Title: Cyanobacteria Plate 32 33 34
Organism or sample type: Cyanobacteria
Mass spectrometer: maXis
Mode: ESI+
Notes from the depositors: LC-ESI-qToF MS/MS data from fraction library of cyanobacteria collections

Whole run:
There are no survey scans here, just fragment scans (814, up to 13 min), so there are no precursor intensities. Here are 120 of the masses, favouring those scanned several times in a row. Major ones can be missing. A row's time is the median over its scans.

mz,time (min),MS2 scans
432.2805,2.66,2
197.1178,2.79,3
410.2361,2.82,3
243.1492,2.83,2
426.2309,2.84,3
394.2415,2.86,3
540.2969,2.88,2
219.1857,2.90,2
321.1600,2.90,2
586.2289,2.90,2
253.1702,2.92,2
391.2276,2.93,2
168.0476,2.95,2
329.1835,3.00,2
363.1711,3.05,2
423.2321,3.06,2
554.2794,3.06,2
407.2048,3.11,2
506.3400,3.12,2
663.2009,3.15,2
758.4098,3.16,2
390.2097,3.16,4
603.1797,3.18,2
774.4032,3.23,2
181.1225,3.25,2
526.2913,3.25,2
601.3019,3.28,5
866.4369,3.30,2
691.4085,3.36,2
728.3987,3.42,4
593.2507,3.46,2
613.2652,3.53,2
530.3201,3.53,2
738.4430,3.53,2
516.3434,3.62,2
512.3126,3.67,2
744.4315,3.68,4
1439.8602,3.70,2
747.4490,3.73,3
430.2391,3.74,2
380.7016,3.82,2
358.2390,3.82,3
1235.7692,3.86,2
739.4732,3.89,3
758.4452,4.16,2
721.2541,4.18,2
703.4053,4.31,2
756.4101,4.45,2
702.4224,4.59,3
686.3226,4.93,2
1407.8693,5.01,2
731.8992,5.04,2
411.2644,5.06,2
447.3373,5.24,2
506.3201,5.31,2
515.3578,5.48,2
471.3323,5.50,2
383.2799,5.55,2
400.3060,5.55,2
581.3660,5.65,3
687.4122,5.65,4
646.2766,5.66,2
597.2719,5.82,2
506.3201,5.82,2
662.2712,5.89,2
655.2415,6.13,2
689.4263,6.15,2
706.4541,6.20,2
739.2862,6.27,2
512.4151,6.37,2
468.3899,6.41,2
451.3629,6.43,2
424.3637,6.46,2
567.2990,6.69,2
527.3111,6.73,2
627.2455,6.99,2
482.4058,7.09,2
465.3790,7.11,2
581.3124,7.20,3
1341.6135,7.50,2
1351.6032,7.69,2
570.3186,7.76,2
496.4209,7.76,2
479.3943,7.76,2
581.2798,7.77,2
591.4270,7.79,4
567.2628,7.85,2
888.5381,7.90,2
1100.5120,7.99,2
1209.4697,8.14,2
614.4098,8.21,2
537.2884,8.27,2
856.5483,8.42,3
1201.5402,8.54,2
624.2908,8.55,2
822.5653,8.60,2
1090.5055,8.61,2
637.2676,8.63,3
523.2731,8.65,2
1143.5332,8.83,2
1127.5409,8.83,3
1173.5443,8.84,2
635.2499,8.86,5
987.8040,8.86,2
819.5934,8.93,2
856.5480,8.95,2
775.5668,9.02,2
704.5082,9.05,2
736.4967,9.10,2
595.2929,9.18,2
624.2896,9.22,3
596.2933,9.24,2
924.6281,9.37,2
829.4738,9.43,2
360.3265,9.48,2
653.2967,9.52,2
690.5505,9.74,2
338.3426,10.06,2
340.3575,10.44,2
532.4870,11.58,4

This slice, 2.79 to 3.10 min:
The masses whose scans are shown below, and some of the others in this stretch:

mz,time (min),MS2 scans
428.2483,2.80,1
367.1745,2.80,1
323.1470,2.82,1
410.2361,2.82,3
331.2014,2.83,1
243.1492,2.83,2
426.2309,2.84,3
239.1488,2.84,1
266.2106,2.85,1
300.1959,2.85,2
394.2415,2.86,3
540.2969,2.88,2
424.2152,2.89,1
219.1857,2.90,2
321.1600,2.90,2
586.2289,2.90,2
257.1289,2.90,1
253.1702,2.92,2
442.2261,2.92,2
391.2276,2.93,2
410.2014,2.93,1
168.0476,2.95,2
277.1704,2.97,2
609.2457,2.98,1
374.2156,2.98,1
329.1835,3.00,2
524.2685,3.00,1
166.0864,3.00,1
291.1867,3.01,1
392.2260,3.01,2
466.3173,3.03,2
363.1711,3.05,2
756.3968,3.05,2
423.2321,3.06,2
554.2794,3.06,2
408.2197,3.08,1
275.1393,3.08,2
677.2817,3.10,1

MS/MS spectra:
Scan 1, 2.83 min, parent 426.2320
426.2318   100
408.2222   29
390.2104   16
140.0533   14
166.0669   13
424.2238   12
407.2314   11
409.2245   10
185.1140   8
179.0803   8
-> Ion formula probably C22H36NO5S+. This scan alone may not settle the call.

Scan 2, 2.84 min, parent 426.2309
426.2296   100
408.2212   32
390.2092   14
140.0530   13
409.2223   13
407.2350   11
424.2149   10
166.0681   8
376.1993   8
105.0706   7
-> Ion formula probably C22H36NO5S+. This scan alone may not settle the call.
Peak assignments: 105.0706 C8H9+; 140.0530 C7H10NS+; 166.0681 C9H12NS+; 390.2092 C22H32NO3S+; 408.2212 C22H34NO4S+; 426.2296 C22H36NO5S+ precursor

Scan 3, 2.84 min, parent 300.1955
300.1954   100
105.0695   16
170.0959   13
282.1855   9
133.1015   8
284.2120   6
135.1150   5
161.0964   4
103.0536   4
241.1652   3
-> C19H26NO2+; most likely C19H25NO2 as [M+H]+. No structure assigned.
Peak assignments: 103.0536 C8H7+; 105.0695 C8H9+; 133.1015 C10H13+; 161.0964 C11H13O+; 170.0959 C12H12N+; 282.1855 C19H24NO+; 300.1954 C19H26NO2+ precursor
Ranked candidates for C19H25NO2 [M+H]+: nylidrin, CC(CCc1ccccc1)NC(C)C(O)c1ccc(O)cc1 (0.06); CC12COC3(C(=O)NCCc4ccccc4)CC1CCC32C (0.03); 1,3-bis(2,6-dimethylphenoxy)propan-2-amine, Cc1cccc(C)c1OCC(N)COc1c(C)cccc1C (0.03); something else (0.88)

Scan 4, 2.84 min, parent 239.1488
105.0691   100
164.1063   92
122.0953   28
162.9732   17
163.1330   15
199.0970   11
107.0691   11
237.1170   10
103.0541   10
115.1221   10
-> Fragments with one fitting formula: 163.1330 C8H19O3+, 115.1221 C6H15N2+.

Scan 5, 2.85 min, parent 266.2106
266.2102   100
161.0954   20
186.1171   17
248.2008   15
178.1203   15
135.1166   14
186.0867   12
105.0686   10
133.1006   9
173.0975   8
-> Neutral losses: H2O to 248.2008. Fragments with one fitting formula: 135.1166 C10H15+, 133.1006 C10H13+.

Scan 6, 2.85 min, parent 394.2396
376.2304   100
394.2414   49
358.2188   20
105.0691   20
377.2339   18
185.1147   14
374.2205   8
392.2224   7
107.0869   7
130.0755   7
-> Ion formula probably C22H36NO3S+. This scan alone may not settle the call.
Peak assignments: 105.0691 C8H9+; 358.2188 C22H32NOS+; 376.2304 C22H34NO2S+; 394.2414 C22H36NO3S+ precursor

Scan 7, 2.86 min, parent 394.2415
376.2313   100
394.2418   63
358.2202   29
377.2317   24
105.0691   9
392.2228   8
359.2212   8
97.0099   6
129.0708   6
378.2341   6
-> Ion formula probably C22H36NO3S+. This scan alone may not settle the call.
Peak assignments: 97.0099 C5H5S+; 105.0691 C8H9+; 129.0708 C10H9+; 358.2202 C22H32NOS+; 376.2313 C22H34NO2S+; 394.2418 C22H36NO3S+ precursor

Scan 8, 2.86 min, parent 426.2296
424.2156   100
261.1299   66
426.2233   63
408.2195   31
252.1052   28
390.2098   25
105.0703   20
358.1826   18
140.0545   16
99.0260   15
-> Ion formula probably C22H36NO5S+. This scan alone may not settle the call.
Peak assignments: 99.0260 C5H7S+; 105.0703 C8H9+; 140.0545 C3H10NO5+; 252.1052 C13H18NO2S+; 261.1299 C16H21OS+; 358.1826 C21H28NO2S+; 390.2098 C22H32NO3S+; 408.2195 C22H34NO4S+

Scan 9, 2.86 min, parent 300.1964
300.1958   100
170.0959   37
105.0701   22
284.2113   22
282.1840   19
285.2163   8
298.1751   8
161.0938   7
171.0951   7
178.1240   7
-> C19H26NO2+; most likely C19H25NO2 as [M+H]+. No structure assigned.

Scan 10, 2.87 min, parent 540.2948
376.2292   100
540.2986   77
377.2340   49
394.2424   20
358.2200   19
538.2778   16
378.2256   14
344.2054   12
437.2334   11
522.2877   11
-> Unknown.

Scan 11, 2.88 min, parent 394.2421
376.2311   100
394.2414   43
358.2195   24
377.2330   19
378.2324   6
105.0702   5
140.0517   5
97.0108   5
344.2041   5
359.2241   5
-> Ion formula probably C22H36NO3S+. This scan alone may not settle the call.
Peak assignments: 97.0108 C5H5S+; 105.0702 C8H9+; 140.0517 C7H10NS+; 344.2041 C21H30NOS+; 358.2195 C22H32NOS+; 376.2311 C22H34NO2S+; 394.2414 C22H36NO3S+ precursor

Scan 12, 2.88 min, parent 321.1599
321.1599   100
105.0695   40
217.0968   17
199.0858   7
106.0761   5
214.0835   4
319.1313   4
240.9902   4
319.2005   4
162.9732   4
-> C20H21N2O2+; most likely C20H20N2O2 as [M+H]+. No structure assigned.
Peak assignments: 105.0695 C8H9+; 199.0858 C12H11N2O+; 217.0968 C12H13N2O2+; 321.1599 C20H21N2O2+ precursor

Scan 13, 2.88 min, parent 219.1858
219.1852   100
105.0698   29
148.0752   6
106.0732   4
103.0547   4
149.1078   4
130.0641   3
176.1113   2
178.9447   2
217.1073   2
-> Ion formula probably C14H23N2+. The call may need more than this one scan.
Peak assignments: 103.0547 C8H7+; 105.0698 C8H9+; 149.1078 C9H13N2+; 219.1852 C14H23N2+ precursor

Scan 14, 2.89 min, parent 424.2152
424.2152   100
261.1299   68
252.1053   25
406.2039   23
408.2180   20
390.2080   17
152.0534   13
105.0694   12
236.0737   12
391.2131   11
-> Neutral losses: H2O to 406.2039. Fragments with one fitting formula: 105.0694 C8H9+.

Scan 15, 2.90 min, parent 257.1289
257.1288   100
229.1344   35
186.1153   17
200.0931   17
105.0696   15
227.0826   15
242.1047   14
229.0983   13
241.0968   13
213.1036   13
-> Ion formula C15H17N2O2+; adduct and structure open.
Peak assignments: 105.0696 C8H9+; 186.1153 C12H14N2+•; 200.0931 C12H12N2O+•; 227.0826 C13H11N2O2+; 229.0983 C13H13N2O2+; 229.1344 C14H17N2O+; 241.0968 C14H13N2O2+; 242.1047 C14H14N2O2+•; 257.1288 C15H17N2O2+ precursor

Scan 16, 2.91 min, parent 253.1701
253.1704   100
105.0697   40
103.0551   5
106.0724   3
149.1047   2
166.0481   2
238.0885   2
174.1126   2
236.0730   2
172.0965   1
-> C17H21N2+; most likely C17H20N2 as [M+H]+. No structure assigned. This scan alone may not settle the call.
Peak assignments: 103.0551 C8H7+; 105.0697 C8H9+; 253.1704 C17H21N2+ precursor

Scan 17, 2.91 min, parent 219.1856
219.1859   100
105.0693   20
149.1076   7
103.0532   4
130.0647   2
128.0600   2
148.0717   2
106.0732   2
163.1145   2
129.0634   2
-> Ion formula probably C14H23N2+. The call may need more than this one scan.
Peak assignments: 103.0532 C8H7+; 105.0693 C8H9+; 149.1076 C9H13N2+; 219.1859 C14H23N2+ precursor

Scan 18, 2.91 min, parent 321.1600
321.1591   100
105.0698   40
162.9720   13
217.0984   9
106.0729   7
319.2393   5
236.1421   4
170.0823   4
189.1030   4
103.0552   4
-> C20H21N2O2+; most likely C20H20N2O2 as [M+H]+. No structure assigned.
Peak assignments: 103.0552 C8H7+; 105.0698 C8H9+; 189.1030 C11H13N2O+; 217.0984 C12H13N2O2+; 236.1421 C17H18N+; 321.1591 C20H21N2O2+ precursor

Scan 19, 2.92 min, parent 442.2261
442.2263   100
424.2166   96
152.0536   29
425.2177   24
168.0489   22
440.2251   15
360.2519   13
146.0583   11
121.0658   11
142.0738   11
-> Neutral losses: H2O to 424.2166. Fragments with one fitting formula: 121.0658 C8H9O+.

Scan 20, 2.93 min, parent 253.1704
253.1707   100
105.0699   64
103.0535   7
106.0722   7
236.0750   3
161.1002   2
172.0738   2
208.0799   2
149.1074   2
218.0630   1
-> C17H21N2+; most likely C17H20N2 as [M+H]+. No structure assigned. This scan alone may not settle the call.
Peak assignments: 103.0535 C8H7+; 105.0699 C8H9+; 253.1707 C17H21N2+ precursor

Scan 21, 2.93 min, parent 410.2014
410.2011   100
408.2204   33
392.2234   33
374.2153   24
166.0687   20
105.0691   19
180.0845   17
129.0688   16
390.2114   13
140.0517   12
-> Fragments with one fitting formula: 105.0691 C8H9+.

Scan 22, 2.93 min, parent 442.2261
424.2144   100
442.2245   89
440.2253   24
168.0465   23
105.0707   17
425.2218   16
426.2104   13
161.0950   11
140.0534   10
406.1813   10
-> Tentative formulas, best first: C22H36NO6S+ 0.43. Neutral losses: H2O to 424.2144. Fragments with one fitting formula: 105.0707 C8H9+.

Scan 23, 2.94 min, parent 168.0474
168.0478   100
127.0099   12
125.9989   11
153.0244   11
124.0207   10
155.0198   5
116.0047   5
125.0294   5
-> Ion formula probably C8H10NOS+. This scan alone may not settle the call.

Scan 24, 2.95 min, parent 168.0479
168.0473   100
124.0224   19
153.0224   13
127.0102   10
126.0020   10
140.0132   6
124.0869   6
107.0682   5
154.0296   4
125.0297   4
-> Ion formula probably C8H10NOS+. This scan alone may not settle the call.

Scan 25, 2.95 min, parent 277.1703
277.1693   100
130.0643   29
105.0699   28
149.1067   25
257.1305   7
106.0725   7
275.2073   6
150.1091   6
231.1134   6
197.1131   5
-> Ion formula probably C19H21N2+.

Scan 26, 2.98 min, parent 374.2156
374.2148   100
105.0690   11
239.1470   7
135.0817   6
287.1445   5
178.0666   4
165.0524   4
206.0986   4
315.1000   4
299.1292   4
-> Not annotated.

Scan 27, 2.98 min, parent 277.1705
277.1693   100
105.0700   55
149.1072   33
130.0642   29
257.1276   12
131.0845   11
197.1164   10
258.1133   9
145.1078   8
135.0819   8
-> Ion formula probably C19H21N2+.
Peak assignments: 105.0700 C8H9+; 130.0642 C9H8N+; 131.0845 C10H11+; 149.1072 C9H13N2+; 277.1693 C19H21N2+ precursor

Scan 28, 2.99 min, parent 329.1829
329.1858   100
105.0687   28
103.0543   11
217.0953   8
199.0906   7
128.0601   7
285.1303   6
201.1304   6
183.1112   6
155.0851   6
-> Fragments with one fitting formula: 103.0543 C8H7+.

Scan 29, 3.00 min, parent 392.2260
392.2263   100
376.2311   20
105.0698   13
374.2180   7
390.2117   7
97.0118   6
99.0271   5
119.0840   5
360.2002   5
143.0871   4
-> Ion formula probably C22H34NO3S+.

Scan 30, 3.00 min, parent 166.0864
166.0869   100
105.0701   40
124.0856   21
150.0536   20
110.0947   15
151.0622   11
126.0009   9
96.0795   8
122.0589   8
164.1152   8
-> C9H12NO2+; most likely C9H11NO2 as [M+H]+. No structure assigned.

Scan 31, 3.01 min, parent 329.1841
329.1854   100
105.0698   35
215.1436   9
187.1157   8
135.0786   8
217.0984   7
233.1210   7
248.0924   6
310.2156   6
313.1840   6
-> Fragments with one fitting formula: 105.0698 C8H9+.

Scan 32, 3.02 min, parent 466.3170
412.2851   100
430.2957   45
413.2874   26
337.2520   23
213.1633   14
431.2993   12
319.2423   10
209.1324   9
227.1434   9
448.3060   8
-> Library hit: glycocholic acid; C26H43NO6; [M+H]+; C12CC(O)C3(C)C(C(C)CCC(=O)NCC(=O)O)CCC3C1C(O)CC1CC(O)CCC12C. Stereochemistry is not determined. Compound class: Lipids and lipid-like molecules / Steroids and steroid derivatives.
Peak assignments: 209.1324 C16H17+; 213.1633 C16H21+; 227.1434 C16H19O+; 319.2423 C24H31+; 337.2520 C24H33O+; 412.2851 C26H38NO3+; 430.2957 C26H40NO4+; 448.3060 C26H42NO5+

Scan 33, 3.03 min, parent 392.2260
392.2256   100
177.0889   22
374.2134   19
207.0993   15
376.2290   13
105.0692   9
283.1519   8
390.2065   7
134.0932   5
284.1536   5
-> Neutral losses: H2O to 374.2134. Fragments with one fitting formula: 105.0692 C8H9+.

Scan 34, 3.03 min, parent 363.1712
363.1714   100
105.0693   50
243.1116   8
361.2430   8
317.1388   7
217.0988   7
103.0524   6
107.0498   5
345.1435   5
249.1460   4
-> C22H23N2O3+; most likely C22H22N2O3 as [M+H]+. No structure assigned.
Peak assignments: 105.0693 C8H9+; 107.0498 C7H7O+; 243.1116 C14H15N2O2+; 317.1388 C21H19NO2+•; 363.1714 C22H23N2O3+ precursor

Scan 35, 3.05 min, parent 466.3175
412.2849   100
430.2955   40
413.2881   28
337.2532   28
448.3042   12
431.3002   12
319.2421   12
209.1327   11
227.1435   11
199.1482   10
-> [M+H]+, C26H43NO6, CC(CCC(=O)NCC(=O)O)C1CCC2C3C(O)CC4CC(O)CCC4(C)C3CC(O)C12C, glycocholic acid [level 2] Regioisomers cannot be ruled out by MS2. Class: Lipids and lipid-like molecules > Steroids and steroid derivatives.
Peak assignments: 199.1482 C15H19+; 209.1327 C16H17+; 227.1435 C16H19O+; 319.2421 C24H31+; 337.2532 C24H33O+; 412.2849 C26H38NO3+; 430.2955 C26H40NO4+; 448.3042 C26H42NO5+

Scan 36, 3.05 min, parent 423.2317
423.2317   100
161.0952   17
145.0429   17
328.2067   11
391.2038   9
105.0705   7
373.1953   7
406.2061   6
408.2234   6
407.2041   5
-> Neutral losses: NH3 to 406.2061, CH4O to 391.2038. Fragments with one fitting formula: 105.0705 C8H9+.

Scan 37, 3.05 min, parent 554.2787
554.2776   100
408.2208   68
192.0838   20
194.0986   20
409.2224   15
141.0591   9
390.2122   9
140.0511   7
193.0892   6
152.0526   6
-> Neutral losses: C6H10O4 to 408.2208.

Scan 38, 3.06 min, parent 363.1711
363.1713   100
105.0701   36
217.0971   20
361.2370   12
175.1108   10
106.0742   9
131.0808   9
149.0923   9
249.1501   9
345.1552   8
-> C22H23N2O3+; most likely C22H22N2O3 as [M+H]+. No structure assigned.
Peak assignments: 105.0701 C8H9+; 131.0808 C5H11N2O2+; 149.0923 C5H13N2O3+; 175.1108 C12H15O+; 217.0971 C12H13N2O2+; 249.1501 C18H19N+•; 363.1713 C22H23N2O3+ precursor

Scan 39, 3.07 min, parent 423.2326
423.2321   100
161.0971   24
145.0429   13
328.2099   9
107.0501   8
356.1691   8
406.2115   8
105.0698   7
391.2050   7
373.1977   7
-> Neutral losses: CH4O to 391.2050. Fragments with one fitting formula: 107.0501 C7H7O+, 105.0698 C8H9+.

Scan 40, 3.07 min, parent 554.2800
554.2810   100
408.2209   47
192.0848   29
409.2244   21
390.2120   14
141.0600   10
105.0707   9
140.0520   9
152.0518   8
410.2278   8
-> Neutral losses: C6H10O4 to 408.2209. Fragments with one fitting formula: 105.0707 C8H9+.

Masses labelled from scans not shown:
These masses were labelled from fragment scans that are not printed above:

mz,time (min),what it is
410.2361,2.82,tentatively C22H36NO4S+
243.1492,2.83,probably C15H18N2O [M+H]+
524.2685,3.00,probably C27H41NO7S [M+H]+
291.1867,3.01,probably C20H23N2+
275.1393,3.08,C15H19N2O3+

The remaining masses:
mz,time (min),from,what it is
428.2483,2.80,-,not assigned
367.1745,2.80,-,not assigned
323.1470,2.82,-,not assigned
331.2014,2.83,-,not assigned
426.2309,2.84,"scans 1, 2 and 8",tentatively C22H36NO5S+
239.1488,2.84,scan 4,not assigned
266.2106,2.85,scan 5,not assigned
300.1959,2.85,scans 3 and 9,probably C19H25NO2 [M+H]+
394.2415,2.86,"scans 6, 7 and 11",tentatively C22H36NO3S+
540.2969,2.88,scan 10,not assigned
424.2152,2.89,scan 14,not assigned
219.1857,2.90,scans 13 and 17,tentatively C14H23N2+
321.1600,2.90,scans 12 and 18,probably C20H20N2O2 [M+H]+
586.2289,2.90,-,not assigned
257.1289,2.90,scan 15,C15H17N2O2+
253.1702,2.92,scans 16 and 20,probably C17H20N2 [M+H]+
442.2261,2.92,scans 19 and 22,not assigned
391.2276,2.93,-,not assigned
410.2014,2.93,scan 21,not assigned
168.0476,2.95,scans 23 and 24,tentatively C8H10NOS+
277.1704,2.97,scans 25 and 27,tentatively C19H21N2+
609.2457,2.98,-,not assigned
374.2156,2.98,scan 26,not assigned
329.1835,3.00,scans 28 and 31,not assigned
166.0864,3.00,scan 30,probably C9H11NO2 [M+H]+
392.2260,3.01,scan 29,tentatively C22H34NO3S+
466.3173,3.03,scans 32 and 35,"putatively glycocholic acid, C26H43NO6 [M+H]+"
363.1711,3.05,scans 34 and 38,probably C22H22N2O3 [M+H]+
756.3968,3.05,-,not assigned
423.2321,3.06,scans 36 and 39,not assigned
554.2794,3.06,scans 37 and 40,not assigned
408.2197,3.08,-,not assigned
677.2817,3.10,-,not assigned